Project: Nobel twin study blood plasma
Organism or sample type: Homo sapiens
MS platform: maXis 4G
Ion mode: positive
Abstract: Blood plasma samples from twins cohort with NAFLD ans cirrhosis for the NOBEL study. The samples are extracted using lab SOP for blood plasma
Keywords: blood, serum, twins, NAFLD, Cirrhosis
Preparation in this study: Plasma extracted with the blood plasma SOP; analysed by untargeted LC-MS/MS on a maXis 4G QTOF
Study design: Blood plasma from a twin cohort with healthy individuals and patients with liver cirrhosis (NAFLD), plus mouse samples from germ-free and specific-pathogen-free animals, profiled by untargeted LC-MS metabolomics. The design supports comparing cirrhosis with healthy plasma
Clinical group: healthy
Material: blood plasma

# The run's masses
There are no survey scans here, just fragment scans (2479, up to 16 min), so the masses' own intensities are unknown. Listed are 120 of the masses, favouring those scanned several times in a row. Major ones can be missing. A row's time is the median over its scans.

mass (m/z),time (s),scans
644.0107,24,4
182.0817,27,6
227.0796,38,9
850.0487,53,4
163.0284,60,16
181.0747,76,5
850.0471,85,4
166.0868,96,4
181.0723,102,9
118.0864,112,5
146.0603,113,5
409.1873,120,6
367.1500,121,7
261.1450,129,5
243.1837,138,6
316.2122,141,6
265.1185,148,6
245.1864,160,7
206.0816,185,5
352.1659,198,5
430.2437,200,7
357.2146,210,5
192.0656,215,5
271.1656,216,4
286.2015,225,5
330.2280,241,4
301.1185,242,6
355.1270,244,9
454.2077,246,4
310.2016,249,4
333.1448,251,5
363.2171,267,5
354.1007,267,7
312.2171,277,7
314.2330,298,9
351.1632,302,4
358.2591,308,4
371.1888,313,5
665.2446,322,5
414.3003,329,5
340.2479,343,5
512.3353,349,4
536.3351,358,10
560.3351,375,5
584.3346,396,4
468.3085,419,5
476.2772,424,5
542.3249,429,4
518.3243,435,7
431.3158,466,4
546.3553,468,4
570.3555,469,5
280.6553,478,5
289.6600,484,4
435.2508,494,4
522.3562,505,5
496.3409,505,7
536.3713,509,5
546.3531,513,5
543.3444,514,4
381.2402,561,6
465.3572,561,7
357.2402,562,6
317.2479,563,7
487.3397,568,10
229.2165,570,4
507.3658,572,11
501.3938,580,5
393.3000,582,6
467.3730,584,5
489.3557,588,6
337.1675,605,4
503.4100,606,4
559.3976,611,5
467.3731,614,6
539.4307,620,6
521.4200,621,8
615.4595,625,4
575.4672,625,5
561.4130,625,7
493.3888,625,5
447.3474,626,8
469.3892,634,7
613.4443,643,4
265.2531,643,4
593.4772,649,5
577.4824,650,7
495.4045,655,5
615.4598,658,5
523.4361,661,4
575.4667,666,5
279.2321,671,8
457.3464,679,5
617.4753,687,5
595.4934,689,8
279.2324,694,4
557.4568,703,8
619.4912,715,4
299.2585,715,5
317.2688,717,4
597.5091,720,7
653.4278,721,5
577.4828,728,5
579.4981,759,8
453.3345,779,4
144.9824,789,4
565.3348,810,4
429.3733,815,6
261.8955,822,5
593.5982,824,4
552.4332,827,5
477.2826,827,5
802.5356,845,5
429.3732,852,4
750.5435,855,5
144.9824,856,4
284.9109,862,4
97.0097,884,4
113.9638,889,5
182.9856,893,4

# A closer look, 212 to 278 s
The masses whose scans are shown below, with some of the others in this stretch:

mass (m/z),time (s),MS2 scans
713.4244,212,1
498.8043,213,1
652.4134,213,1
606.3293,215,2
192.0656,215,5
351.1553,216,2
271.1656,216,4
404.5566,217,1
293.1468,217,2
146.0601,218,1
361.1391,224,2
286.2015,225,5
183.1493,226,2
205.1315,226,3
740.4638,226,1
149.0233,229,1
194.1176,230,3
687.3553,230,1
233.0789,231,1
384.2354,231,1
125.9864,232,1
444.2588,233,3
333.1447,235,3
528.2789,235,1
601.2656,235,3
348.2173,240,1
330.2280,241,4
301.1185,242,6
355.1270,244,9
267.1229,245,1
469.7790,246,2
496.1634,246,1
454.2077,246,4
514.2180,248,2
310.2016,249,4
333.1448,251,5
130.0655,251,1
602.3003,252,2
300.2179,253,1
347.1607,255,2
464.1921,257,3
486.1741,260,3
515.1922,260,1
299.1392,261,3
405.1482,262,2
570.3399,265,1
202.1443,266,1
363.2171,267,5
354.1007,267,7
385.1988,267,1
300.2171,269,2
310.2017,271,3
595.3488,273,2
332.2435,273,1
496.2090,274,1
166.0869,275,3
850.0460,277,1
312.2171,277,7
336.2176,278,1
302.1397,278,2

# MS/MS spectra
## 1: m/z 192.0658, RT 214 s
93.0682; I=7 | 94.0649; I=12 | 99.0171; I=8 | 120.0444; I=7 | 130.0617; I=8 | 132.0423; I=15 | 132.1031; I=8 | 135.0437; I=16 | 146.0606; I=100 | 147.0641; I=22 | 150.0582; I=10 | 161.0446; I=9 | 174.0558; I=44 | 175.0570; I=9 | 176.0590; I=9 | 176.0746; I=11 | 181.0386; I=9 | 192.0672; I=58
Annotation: Ion C10H10NO3+, likely [M+H]+ of C10H9NO3; structure open.
Assigned peaks:
  192.0672 = precursor
  174.0558 = C10H8NO2+ (loss of H2O)
  146.0606 = C9H8NO+ (loss of CH2O2)
  135.0437 = C8H7O2+ (loss of C2H3NO)
  120.0444 = C7H6NO+ (loss of C3H4O2)
  94.0649 = C6H8N+ (loss of C4H2O3)

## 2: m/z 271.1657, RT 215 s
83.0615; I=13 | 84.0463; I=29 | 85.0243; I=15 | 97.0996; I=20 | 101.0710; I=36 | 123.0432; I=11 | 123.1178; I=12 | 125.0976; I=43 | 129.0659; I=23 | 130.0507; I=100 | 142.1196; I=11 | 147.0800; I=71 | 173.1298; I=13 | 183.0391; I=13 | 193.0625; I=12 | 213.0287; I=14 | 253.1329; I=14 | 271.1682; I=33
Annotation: Composition C13H23N2O4+; not identified further.

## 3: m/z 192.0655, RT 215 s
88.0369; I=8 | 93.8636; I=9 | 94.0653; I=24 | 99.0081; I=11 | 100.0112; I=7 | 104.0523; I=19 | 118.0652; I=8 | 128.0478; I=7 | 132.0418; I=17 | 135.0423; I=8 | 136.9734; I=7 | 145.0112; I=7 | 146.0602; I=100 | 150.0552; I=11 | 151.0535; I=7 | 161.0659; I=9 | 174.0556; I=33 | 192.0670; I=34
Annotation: Ion C10H10NO3+, likely [M+H]+ of C10H9NO3; structure open. A better scan would help confirm this.
Assigned peaks:
  192.0670 = precursor
  174.0556 = C10H8NO2+ (loss of H2O)
  150.0552 = C8H8NO2+ (loss of C2H2O)
  146.0602 = C9H8NO+ (loss of CH2O2)
  118.0652 = C8H8N+ (loss of C2H2O3)
  99.0081 = C4H3O3+ (loss of C6H7N)
  94.0653 = C6H8N+ (loss of C4H2O3)
Structure candidates for C10H9NO3 [M+H]+, most likely first:
  (2-oxo-2,3-dihydro-1H-indol-3-yl)acetic acid, O=C(O)CC1C(O)=Nc2ccccc21: 0.09
  5,7-dihydroxy-2-methyl-1H-quinolin-4-one, Cc1cc(=O)c2c(O)cc(O)cc2[nH]1: 0.03
  5-hydroxyindole-3-acetic acid, O=C(O)Cc1c[nH]c2ccc(O)cc12: 0.03
  not listed: 0.85

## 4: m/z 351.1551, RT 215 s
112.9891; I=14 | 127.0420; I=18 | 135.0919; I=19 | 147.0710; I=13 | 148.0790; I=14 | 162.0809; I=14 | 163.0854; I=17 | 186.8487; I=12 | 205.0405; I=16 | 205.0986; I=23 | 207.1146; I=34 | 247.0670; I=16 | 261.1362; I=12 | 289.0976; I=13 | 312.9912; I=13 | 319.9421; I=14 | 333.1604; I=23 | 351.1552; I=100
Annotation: Ion formula probably C17H23N2O6+. A better scan would help confirm this.

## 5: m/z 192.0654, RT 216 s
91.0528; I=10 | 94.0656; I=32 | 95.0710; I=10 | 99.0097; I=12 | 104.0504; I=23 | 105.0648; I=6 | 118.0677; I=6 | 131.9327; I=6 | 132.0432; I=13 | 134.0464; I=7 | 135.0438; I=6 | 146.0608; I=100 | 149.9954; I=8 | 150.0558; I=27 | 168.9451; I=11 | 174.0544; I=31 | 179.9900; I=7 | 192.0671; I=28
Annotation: Composition C10H10NO3+; not identified further. A better scan would help confirm this.
Assigned peaks:
  192.0671 = precursor
  174.0544 = C10H8NO2+ (loss of H2O)
  150.0558 = C8H8NO2+ (loss of C2H2O)
  146.0608 = C9H8NO+ (loss of CH2O2)
  135.0438 = C8H7O2+ (loss of C2H3NO)
  104.0504 = C7H6N+ (loss of C3H4O3)
  94.0656 = C6H8N+ (loss of C4H2O3)
Structure candidates for C10H9NO3 [M+H]+, most likely first:
  (2-oxo-2,3-dihydro-1H-indol-3-yl)acetic acid, O=C(O)CC1C(O)=Nc2ccccc21: 0.09
  2-oxo-1,2,3,4-tetrahydroquinoline-4-carboxylic acid, O=C(O)C1CC(O)=Nc2ccccc21: 0.05
  not listed: 0.86

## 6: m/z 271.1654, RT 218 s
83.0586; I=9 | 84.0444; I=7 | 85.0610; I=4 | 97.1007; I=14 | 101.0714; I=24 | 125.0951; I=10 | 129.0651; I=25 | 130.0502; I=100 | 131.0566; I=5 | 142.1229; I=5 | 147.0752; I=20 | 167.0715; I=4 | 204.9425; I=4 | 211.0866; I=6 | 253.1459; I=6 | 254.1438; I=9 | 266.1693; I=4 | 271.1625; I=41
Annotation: Ion C13H23N2O4+, likely [M+H]+ of C13H22N2O4; structure open. Likely class: Carboxylic acids and derivatives. A better scan would help confirm this.
Assigned peaks:
  271.1625 = precursor
  142.1229 = C8H16NO+
  130.0502 = C5H8NO3+
  129.0651 = C5H9N2O2+
  101.0714 = C4H9N2O+
  97.1007 = C7H13+
  84.0444 = C4H6NO+

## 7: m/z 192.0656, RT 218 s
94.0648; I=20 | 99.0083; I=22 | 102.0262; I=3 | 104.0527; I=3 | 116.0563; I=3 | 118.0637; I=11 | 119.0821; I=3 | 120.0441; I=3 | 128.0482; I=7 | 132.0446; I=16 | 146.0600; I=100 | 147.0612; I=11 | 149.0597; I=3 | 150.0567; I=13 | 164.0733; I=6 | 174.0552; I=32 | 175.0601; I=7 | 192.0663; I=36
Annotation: Ion C10H10NO3+, likely [M+H]+ of C10H9NO3; structure open.
Assigned peaks:
  192.0663 = precursor
  174.0552 = C10H8NO2+ (loss of H2O)
  146.0600 = C9H8NO+ (loss of CH2O2)
  132.0446 = C8H6NO+ (loss of C2H4O2)
  99.0083 = C4H3O3+ (loss of C6H7N)
  94.0648 = C6H8N+ (loss of C4H2O3)

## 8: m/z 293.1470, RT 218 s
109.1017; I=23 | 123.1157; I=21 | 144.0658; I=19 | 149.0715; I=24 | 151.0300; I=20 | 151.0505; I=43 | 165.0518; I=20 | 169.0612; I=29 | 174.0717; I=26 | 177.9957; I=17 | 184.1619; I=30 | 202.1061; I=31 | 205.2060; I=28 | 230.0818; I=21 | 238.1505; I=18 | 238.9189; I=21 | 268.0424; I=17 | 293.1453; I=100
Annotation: Elutes with scan 6, and together they fit one molecule, C13H22N2O4, as [M+H]+ there and [M+Na]+ here. From this scan alone: Low-mass fragments fit 169.0612 C7H9N2O3+, 144.0658 C6H10NO3+, 109.1017 C8H13+. No formula scored well. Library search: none.

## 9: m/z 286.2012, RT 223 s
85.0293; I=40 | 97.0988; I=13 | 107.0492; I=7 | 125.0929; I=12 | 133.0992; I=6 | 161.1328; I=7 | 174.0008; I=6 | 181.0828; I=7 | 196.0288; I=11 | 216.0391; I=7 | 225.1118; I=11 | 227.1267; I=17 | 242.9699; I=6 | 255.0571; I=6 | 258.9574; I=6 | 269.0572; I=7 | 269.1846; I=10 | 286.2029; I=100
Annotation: Composition C15H28NO4+; not identified further.

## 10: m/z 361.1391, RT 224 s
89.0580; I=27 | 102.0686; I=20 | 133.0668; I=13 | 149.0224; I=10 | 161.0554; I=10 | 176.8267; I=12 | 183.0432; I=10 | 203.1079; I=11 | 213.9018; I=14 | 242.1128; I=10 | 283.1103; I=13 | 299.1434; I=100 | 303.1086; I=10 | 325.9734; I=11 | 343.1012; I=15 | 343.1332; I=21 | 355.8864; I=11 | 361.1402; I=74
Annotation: Ion formula probably C18H21N2O6+. A better scan would help confirm this. Much of the strong signal is not assigned to this ion.

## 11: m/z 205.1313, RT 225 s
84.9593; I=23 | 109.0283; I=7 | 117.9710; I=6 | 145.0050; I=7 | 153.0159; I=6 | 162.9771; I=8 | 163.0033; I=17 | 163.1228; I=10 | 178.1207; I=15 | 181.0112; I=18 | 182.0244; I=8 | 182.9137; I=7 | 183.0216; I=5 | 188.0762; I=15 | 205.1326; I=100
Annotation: Composition C10H18N2NaO+; not identified further. A better scan would help confirm this.

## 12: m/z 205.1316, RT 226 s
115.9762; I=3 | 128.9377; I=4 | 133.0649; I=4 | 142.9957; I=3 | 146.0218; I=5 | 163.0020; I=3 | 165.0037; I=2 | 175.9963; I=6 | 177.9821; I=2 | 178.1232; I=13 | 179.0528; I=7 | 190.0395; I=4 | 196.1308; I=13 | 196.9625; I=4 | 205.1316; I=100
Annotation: Composition C10H18N2NaO+; not identified further. A better scan would help confirm this.

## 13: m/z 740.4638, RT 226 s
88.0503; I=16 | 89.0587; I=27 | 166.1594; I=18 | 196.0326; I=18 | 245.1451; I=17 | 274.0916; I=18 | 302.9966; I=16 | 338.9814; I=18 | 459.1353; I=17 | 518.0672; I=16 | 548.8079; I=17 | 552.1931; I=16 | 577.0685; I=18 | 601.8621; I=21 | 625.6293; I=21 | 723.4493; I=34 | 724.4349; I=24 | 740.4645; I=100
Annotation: Ion formula probably C32H70NO17+. A better scan would help confirm this. Much of the strong signal is not assigned to this ion.

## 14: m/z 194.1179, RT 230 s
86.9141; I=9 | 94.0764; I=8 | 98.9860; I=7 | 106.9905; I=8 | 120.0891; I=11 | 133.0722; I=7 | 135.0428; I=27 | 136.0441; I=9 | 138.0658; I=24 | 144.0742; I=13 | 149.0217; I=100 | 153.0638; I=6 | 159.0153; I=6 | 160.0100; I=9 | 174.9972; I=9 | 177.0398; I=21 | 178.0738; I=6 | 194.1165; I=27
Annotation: Ion formula probably C11H16NO2+. Much of the strong signal is not assigned to this ion.

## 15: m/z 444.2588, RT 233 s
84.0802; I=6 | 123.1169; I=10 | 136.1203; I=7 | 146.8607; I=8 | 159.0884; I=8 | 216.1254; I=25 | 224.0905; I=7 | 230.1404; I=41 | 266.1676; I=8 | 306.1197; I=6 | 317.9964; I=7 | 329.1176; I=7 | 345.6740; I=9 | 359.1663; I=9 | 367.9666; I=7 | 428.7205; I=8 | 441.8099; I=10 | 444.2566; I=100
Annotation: Low-mass fragments fit 123.1169 C9H15+, 84.0802 C5H10N+. Possible markers: 84.0802 (lysine or pipecolate immonium). No formula scored well. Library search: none.

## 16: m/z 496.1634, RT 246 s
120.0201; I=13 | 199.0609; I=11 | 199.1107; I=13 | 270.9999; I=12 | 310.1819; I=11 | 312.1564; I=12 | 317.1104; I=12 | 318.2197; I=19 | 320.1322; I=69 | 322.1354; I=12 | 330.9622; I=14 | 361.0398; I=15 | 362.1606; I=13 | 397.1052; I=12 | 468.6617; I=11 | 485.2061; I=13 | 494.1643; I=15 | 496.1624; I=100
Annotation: Mass differences fit C6H8O6 to 320.1322. No formula scored well. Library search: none.

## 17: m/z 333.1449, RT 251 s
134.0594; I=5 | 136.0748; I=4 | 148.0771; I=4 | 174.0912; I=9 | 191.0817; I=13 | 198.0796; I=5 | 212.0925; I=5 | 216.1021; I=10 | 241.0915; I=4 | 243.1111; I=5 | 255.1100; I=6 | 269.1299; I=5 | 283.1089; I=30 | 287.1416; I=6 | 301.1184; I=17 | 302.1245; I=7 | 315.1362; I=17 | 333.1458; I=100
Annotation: Ion formula probably C17H21N2O5+.
Assigned peaks:
  333.1458 = precursor
  301.1184 = C16H17N2O4+ (loss of CH4O)
  283.1089 = C16H15N2O3+
  269.1299 = C16H17N2O2+ (loss of CH2O2 + H2O)
  255.1100 = C12H17NO5+•
  243.1111 = C11H17NO5+•
  216.1021 = C13H14NO2+
  212.0925 = C10H14NO4+
  198.0796 = C12H10N2O+•
  191.0817 = C10H11N2O2+
  174.0912 = C11H12NO+
  134.0594 = C8H8NO+

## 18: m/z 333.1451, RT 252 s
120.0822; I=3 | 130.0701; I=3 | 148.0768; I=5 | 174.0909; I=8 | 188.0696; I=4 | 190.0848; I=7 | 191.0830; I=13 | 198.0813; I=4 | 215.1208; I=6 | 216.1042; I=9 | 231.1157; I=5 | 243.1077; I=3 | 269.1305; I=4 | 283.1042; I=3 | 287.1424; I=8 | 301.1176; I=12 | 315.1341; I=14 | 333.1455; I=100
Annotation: Composition C17H21N2O5+; not identified further. A better scan would help confirm this.

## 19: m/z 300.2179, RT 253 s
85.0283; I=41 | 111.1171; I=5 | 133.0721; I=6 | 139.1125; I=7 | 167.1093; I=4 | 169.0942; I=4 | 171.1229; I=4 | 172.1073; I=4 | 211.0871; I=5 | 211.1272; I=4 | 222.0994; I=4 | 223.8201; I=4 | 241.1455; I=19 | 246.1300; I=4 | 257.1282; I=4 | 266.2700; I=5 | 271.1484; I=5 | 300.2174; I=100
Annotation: Ion formula probably C16H30NO4+. Likely class: Fatty Acyls.
Assigned peaks:
  300.2174 = precursor
  139.1125 = C9H15O+
  111.1171 = C8H15+
  85.0283 = C4H5O2+

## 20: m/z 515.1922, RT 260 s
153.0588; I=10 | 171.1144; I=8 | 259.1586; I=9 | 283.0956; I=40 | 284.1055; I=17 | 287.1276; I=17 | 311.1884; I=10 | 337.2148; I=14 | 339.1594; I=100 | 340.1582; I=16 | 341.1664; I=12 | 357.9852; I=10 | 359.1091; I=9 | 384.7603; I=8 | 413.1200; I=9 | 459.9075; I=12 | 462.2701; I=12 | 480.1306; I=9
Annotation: Ion formula probably C27H31O10+.
Assigned peaks:
  339.1594 = C21H23O4+
  287.1276 = C17H19O4+
  284.1055 = C17H16O4+•
  283.0956 = C17H15O4+

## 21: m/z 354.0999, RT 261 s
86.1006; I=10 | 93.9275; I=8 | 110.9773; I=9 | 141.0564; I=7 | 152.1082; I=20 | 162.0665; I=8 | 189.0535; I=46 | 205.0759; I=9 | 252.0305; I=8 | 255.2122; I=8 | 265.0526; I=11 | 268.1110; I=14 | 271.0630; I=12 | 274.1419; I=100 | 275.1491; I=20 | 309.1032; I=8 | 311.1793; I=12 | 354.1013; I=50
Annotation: Ion formula probably C16H20NO6S+. A better scan would help confirm this.

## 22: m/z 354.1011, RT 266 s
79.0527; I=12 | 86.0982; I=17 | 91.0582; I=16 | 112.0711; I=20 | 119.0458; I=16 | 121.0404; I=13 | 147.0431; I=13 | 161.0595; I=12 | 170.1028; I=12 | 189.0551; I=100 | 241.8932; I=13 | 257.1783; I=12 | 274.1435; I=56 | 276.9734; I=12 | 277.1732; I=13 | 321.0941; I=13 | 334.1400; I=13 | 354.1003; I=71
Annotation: Ion C16H20NO6S+, likely [M+H]+ of C16H19NO6S; structure open.

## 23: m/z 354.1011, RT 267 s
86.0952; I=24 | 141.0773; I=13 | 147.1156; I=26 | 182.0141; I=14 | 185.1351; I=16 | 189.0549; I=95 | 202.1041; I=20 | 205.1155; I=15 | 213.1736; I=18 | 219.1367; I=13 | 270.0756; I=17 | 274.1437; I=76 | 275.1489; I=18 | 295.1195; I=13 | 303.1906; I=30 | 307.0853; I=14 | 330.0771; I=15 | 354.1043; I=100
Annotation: Mass differences fit SO3 to 274.1437. Low-mass fragments fit 141.0773 C5H9N4O+. No formula scored well. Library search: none.

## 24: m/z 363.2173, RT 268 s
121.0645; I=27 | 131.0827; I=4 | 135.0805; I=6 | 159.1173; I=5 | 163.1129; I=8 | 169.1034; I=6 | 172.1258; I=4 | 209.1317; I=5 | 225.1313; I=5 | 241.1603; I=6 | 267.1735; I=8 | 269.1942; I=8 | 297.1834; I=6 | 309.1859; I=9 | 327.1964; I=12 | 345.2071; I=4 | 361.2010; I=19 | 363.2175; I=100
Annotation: Tentatively Hydrocortisone, CC12CCC(=O)C=C1CCC1C2C(O)CC2(C)C1CCC2(O)C(=O)CO or a related isomer (C21H30O5, [M+H]+).

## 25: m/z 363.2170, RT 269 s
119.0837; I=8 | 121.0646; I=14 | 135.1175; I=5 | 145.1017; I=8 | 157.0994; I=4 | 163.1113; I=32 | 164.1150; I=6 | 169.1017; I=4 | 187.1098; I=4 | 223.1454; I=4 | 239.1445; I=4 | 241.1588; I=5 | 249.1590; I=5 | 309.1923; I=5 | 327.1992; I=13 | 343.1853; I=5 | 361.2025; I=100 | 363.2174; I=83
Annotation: Ion formula probably C21H31O5+.

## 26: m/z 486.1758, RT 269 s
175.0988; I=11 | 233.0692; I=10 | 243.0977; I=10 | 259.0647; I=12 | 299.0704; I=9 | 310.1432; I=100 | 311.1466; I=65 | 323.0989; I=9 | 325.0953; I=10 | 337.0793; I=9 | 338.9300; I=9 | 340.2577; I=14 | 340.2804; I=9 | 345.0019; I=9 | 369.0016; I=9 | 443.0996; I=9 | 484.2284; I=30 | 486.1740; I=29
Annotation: Mass differences fit C6H8O6 to 310.1432. No formula scored well. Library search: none.

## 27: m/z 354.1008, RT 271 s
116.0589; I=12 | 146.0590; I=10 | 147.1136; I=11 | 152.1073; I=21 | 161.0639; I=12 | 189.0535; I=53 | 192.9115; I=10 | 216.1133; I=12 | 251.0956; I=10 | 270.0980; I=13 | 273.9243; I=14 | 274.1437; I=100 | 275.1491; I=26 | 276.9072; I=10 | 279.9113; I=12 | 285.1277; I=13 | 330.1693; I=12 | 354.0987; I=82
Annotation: Mass differences fit SO3 to 274.1437. Low-mass fragments fit 152.1073 C9H14NO+. No formula scored well. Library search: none.

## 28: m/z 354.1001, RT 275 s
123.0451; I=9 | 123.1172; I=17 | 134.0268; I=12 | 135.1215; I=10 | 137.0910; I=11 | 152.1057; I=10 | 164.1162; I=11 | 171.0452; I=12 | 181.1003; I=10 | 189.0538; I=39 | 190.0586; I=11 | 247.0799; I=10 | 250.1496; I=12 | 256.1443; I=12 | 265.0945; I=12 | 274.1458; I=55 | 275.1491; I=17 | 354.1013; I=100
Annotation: Ion formula probably C16H20NO6S+. A better scan would help confirm this.

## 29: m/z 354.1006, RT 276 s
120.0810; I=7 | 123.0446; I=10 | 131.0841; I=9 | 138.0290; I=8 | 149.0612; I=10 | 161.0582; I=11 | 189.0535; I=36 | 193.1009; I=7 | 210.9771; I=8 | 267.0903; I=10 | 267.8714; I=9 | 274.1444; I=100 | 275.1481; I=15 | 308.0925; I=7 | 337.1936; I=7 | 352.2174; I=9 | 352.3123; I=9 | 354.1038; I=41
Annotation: Ion formula probably C16H20NO6S+.
Assigned peaks:
  354.1038 = precursor
  274.1444 = C16H20NO3+ (loss of SO3)
  193.1009 = C15H13+
  123.0446 = C7H7O2+
  120.0810 = C8H10N+

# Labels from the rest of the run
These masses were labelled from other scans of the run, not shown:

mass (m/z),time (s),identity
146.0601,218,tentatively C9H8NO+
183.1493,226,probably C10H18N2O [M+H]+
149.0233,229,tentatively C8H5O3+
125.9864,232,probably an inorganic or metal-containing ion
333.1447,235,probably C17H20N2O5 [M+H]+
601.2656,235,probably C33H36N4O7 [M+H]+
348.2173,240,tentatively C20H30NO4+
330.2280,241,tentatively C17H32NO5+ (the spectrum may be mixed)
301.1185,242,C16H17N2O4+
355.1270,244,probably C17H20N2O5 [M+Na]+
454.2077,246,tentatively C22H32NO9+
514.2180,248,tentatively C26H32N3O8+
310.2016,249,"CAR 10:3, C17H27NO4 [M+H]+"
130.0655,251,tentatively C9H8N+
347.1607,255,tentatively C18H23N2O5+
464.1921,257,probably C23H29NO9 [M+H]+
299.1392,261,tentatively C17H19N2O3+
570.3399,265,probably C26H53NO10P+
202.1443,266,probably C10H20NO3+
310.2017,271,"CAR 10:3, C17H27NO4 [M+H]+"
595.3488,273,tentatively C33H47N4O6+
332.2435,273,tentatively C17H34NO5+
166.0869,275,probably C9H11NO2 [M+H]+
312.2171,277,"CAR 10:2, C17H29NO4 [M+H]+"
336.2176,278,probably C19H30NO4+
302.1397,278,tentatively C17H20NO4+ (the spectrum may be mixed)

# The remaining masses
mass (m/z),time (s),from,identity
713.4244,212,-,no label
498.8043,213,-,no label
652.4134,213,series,"probably an ethoxylated polymer, one of a series 44.026 Da apart in neutral mass"
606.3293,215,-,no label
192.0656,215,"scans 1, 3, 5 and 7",probably C10H9NO3 [M+H]+
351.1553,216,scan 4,tentatively C17H23N2O6+
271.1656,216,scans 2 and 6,probably C13H22N2O4 [M+H]+
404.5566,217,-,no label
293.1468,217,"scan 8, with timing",probably [M+Na]+ of the molecule that gives 271.1656 (C13H22N2O4)
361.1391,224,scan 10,tentatively C18H21N2O6+ (the spectrum may be mixed)
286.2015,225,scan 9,probably C15H28NO4+
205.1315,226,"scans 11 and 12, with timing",probably [M+Na]+ of the molecule that gives 183.1493 (C10H18N2O)
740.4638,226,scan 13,"tentatively C32H70NO17+ (the spectrum may be mixed), in a PEG-type series, so probably a contaminant"
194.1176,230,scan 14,tentatively C11H16NO2+ (the spectrum may be mixed)
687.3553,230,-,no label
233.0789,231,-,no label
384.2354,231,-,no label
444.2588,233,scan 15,no label
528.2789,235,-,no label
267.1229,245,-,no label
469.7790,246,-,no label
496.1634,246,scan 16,no label
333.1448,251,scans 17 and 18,tentatively C17H21N2O5+
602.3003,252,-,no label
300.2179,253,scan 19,tentatively C16H30NO4+
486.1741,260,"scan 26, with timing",probably [M+Na]+ of the molecule that gives 464.1921 (C23H29NO9)
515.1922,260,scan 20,tentatively C27H31O10+
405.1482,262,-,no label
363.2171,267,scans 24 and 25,"tentatively Hydrocortisone or an isomer, C21H30O5 [M+H]+"
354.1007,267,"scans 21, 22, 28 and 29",probably C16H19NO6S [M+H]+
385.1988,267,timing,probably [M+Na]+ of the molecule that gives 363.2171 (tentatively Hydrocortisone or an isomer)
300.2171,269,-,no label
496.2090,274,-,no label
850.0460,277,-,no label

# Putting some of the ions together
- At 216 s, 2 masses probably come from one molecule, C13H22N2O4: 271.1656 [M+H]+ and 293.1468 [M+Na]+.
- At 226 s, 2 masses probably come from one molecule, C10H18N2O: 183.1493 [M+H]+ and 205.1315 [M+Na]+.
- At 257 s, 2 masses probably come from one molecule, C23H29NO9: 464.1921 [M+H]+ and 486.1741 [M+Na]+.
- At 267 s, 2 masses probably come from one molecule, tentatively Hydrocortisone or an isomer (C21H30O5): 363.2171 [M+H]+ and 385.1988 [M+Na]+.